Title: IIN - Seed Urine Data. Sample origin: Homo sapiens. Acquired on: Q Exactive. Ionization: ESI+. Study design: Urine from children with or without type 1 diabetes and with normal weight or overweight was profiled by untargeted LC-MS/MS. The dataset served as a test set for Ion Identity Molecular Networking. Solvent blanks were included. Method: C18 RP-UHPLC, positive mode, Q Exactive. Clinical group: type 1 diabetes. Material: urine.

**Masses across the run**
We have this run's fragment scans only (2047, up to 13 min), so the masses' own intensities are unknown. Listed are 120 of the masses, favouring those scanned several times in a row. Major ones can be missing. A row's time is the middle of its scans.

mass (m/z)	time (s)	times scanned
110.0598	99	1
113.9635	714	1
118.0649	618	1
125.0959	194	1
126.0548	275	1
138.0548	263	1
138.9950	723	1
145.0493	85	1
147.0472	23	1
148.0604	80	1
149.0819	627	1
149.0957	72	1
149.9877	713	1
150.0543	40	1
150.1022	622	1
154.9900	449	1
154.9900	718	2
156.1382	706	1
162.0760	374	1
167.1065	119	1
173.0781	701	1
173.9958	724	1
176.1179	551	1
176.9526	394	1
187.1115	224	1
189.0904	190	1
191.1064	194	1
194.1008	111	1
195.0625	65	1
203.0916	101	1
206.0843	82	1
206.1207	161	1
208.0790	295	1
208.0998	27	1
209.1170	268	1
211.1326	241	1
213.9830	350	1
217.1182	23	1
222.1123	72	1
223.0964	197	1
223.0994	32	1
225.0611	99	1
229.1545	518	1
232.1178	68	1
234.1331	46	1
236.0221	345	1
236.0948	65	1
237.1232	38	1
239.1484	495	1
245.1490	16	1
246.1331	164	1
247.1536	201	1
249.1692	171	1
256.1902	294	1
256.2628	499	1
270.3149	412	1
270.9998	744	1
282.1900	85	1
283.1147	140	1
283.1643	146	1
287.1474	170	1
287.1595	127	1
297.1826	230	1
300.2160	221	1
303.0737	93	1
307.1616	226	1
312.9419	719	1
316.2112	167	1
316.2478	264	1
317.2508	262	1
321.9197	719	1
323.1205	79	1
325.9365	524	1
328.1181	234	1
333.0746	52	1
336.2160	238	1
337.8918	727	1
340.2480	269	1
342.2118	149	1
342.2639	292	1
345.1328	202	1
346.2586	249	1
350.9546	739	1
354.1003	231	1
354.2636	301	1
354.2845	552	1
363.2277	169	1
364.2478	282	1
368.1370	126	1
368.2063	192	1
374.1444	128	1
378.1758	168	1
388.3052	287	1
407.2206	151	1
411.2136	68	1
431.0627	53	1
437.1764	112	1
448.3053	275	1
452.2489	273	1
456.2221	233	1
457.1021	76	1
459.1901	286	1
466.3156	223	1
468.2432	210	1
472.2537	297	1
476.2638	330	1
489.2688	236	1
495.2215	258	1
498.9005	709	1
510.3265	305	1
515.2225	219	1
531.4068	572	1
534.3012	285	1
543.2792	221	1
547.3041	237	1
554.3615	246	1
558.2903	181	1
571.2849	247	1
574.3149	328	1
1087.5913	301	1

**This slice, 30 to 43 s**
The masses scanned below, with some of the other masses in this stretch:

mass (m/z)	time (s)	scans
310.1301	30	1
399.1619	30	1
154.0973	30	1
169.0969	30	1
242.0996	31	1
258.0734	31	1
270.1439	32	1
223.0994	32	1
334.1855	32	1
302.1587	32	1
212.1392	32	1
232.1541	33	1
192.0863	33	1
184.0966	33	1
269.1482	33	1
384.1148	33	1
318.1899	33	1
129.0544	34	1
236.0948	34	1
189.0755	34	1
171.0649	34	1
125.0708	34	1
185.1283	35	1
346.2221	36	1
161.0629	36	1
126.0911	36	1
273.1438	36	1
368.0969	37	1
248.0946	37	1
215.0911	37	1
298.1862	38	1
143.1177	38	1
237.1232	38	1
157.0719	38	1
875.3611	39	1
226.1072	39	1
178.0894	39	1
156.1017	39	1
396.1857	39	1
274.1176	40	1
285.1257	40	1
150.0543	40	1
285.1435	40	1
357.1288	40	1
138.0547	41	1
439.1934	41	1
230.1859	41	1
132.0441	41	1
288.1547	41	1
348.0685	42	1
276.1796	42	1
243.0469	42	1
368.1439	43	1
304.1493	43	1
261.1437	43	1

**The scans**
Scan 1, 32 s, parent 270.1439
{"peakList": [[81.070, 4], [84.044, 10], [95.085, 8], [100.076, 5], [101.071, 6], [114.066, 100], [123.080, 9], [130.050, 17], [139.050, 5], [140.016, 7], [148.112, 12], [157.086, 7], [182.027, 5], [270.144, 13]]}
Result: Fragments with one fitting formula: 130.050 C5H8NO3+, 123.080 C8H11O+, 114.066 C4H8N3O+, 95.085 C7H11+, 84.044 C4H6NO+. Ranked ion formulas (unconfirmed): C12H20N3O4+, score 0.23.

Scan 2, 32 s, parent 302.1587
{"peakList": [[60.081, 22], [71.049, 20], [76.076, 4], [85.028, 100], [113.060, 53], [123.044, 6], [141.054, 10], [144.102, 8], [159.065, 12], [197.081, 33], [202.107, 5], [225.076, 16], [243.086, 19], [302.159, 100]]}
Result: Fragments are those of a acylcarnitine. Mass fits CAR 7:2;O2, C14H23NO6, as [M+H]+.

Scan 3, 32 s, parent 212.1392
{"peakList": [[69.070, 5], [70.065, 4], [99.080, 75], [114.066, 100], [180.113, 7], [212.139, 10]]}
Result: Ion formula C10H18N3O2+; adduct and structure open.

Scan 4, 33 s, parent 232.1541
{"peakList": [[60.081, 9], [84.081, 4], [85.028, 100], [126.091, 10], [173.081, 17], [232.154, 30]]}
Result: Fragments are those of a acylcarnitine. Mass fits CAR 4:0, C11H21NO4, as [M+H]+. Branching and the place of the chain on the backbone are not determined.

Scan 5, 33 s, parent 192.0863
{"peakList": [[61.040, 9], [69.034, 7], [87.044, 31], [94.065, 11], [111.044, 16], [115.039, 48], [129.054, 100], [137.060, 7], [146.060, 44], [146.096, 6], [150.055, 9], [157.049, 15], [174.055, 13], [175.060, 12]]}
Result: Losses from the precursor: NH3 to 175.060, H2O + NH3 to 157.049. Likely formula C7H10O5 ([M+NH4]+, ion C7H14NO5+).

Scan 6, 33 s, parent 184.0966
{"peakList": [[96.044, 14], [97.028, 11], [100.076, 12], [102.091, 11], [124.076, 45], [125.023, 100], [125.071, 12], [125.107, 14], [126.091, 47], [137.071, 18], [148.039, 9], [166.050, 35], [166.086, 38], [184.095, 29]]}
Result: Ion formula C9H14NO3+; adduct and structure open.

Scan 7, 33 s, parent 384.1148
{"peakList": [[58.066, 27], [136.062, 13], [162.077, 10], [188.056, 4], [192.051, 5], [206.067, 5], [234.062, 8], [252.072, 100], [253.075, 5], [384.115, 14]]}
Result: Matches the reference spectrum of S-N6-succinyladenosine. Formula C14H17N5O8, ion [M+H]+, structure O=C(O)CC(Nc1ncnc2c1ncn2C1OC(CO)C(O)C1O)C(=O)O.

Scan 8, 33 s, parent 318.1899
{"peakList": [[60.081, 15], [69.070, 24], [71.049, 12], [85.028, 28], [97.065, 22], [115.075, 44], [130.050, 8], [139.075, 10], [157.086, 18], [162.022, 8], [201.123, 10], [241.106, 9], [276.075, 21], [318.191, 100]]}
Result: acylcarnitine; CAR 8:1;O2; C15H27NO6; [M+H]+. Only the carbons, unsaturation and extra oxygens of the chain are known.

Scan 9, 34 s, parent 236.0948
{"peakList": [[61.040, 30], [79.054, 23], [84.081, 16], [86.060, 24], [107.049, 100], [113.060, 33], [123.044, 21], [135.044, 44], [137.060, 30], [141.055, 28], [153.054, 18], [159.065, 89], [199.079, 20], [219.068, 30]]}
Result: Best ion formula, uncertain: C9H18NO4S+.

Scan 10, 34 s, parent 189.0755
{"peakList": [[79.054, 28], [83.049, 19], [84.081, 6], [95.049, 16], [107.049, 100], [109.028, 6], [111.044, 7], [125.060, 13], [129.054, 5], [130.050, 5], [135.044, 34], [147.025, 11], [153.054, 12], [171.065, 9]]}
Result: Ion formula C8H13O5+; adduct and structure open.

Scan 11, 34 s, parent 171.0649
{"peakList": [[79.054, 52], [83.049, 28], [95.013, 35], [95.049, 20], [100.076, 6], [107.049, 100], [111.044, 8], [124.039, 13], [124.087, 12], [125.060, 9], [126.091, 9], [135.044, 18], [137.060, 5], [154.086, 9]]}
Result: Ion formula C8H11O4+; adduct and structure open.

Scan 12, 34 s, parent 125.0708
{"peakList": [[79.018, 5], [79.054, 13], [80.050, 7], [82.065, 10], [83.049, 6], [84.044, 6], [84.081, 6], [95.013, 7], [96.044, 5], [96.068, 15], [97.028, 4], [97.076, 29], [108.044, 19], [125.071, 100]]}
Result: Ion formula C6H9N2O+; adduct and structure open.

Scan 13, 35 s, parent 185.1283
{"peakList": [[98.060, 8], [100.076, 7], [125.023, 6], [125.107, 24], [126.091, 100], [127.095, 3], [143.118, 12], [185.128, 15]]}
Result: Ion formula C9H17N2O2+; adduct and structure open.

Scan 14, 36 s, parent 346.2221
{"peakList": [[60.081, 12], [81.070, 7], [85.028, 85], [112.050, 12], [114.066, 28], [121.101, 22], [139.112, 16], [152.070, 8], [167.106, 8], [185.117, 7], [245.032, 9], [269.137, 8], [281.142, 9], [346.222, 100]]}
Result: Level 3: CAR 10:1;O2 | C17H31NO6 | [M+H]+. The places of the oxygens and of any double bond are not determined.

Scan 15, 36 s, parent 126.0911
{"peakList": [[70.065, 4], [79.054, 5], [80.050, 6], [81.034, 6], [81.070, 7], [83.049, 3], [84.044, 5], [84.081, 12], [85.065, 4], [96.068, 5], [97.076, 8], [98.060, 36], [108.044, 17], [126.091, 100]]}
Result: Ion formula C7H12NO+; adduct and structure open. Possibly formed in the source.

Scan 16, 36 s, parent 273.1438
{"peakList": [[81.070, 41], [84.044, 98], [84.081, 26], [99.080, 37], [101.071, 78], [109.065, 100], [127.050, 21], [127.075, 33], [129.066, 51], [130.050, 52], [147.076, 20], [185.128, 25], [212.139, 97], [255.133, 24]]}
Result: Likely formula C12H20N2O5 ([M+H]+, ion C12H21N2O5+). Likely class: Carboxylic acids and derivatives.

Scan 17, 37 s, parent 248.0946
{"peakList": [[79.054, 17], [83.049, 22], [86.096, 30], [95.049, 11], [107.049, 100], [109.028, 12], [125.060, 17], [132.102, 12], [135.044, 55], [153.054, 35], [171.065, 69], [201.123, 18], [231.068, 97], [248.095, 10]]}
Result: Ion formula C10H18NO4S+; adduct and structure open.

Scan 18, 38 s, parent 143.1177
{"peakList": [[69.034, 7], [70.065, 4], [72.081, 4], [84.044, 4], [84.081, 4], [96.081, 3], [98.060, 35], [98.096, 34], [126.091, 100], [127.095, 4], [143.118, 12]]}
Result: Ion formula C7H15N2O+; adduct and structure open. Possibly formed in the source.

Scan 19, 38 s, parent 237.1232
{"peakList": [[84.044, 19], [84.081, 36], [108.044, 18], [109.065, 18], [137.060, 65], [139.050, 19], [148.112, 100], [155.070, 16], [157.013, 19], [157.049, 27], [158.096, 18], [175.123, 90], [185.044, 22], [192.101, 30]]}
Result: Losses from the precursor: CH3NO to 192.101. Ion formula C12H17N2O3+; adduct and structure open. This scan alone may not settle the call.

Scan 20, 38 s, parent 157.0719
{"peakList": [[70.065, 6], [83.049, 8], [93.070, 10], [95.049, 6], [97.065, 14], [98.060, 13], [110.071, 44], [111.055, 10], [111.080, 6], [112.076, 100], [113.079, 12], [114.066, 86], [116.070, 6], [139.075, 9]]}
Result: Losses from the precursor: HNCO to 114.066. Ion formula C5H9N4O2+; adduct and structure open.

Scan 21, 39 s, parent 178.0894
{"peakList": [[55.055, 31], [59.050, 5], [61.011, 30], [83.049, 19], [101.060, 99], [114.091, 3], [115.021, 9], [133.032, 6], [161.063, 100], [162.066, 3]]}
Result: Ion formula C7H16NO2S+; adduct and structure open.

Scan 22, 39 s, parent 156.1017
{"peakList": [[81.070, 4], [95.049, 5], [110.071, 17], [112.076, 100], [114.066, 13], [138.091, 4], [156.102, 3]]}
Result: Likely formula C8H13NO2 ([M+H]+, ion C8H14NO2+).

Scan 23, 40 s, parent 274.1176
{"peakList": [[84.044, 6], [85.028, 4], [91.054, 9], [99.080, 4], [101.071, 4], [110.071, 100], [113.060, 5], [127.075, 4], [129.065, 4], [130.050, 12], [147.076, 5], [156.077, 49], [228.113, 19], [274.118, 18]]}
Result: Level 3: C14H15N3O3 | [M+H]+ | OC(=O)C(Cc1cnc[nH]1)NC(=O)Cc1ccccc1 or isomer

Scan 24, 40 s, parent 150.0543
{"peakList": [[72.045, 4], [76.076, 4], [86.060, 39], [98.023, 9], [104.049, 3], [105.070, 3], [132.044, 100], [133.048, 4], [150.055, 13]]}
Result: Ion formula C8H8NO2+; adduct and structure open.

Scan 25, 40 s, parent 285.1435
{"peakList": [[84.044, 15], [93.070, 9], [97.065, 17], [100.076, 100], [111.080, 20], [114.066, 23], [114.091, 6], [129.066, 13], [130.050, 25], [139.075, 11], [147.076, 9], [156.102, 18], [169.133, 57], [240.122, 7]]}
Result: Best ion formula, uncertain: C13H21N2O5+.

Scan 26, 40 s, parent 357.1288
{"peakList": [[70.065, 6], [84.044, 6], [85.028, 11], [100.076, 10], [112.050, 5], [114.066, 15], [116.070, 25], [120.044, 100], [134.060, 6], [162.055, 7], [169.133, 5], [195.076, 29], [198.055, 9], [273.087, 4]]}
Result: Likely formula C15H20N2O8 ([M+H]+, ion C15H21N2O8+). Likely class: Carboxylic acids and derivatives.
Structure candidates for C15H20N2O8 [M+H]+, most likely first: O=C(O)CNC(=O)c1ccccc1NC1OC(CO)C(O)C(O)C1O (in silico), p=0.13; O=C(O)CNC(=O)c1ccc(NC2OC(CO)C(O)C(O)C2O)cc1 (in silico), p=0.03; something else, p=0.84

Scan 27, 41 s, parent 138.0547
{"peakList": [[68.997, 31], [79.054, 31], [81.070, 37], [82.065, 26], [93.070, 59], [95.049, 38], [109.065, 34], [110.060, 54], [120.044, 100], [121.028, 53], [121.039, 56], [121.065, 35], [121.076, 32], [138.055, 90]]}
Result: Ion formula C7H8NO2+; adduct and structure open.

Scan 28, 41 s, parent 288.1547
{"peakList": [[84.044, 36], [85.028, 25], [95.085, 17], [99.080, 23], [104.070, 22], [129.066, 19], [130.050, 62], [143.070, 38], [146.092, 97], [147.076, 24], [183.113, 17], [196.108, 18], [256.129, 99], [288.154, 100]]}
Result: Losses from the precursor: CH4O to 256.129. Best ion formula, uncertain: C12H22N3O5+.

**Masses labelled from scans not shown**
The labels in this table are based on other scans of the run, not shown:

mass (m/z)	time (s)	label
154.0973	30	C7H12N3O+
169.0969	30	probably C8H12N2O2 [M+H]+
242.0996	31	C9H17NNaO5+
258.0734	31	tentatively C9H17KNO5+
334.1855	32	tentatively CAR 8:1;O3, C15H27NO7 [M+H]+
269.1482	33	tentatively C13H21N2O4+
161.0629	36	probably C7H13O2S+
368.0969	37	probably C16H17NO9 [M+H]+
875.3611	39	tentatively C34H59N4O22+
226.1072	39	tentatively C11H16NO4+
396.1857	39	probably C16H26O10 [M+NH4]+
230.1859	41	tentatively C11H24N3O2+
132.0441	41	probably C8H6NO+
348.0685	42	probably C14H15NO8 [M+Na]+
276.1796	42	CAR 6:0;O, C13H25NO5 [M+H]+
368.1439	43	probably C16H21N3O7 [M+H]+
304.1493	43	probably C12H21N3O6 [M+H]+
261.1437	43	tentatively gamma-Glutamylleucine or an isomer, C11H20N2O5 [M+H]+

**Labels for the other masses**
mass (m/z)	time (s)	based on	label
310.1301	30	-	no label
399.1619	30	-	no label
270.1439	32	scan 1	no label
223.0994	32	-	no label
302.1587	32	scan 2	CAR 7:2;O2, C14H23NO6 [M+H]+
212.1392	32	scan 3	C10H18N3O2+
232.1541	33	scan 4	CAR 4:0, C11H21NO4 [M+H]+
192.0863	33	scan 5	probably C7H10O5 [M+NH4]+
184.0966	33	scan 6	C9H14NO3+
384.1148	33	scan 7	putatively S-N6-succinyladenosine, C14H17N5O8 [M+H]+
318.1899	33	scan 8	CAR 8:1;O2, C15H27NO6 [M+H]+
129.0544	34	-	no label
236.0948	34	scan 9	tentatively C9H18NO4S+
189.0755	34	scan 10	C8H13O5+
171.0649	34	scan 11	C8H11O4+
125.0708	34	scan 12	C6H9N2O+
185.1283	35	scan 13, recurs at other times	C9H17N2O2+ (perhaps background, or a peak's tail)
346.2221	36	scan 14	CAR 10:1;O2, C17H31NO6 [M+H]+
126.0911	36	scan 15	C7H12NO+
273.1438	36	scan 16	probably C12H20N2O5 [M+H]+
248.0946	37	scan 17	C10H18NO4S+
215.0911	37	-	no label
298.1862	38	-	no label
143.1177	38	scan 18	C7H15N2O+
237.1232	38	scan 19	probably C12H17N2O3+
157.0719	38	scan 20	probably C5H9N4O2+
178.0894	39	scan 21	C7H16NO2S+
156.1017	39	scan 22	probably C8H13NO2 [M+H]+
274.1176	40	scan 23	tentatively O=C(Cc1ccccc1)NC(Cc1cnc[nH]1)C(=O)O or an isomer, C14H15N3O3 [M+H]+
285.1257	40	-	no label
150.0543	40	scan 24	C8H8NO2+
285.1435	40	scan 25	tentatively C13H21N2O5+
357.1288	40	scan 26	probably C15H20N2O8 [M+H]+
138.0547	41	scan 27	C7H8NO2+
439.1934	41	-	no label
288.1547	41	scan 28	tentatively C12H22N3O5+
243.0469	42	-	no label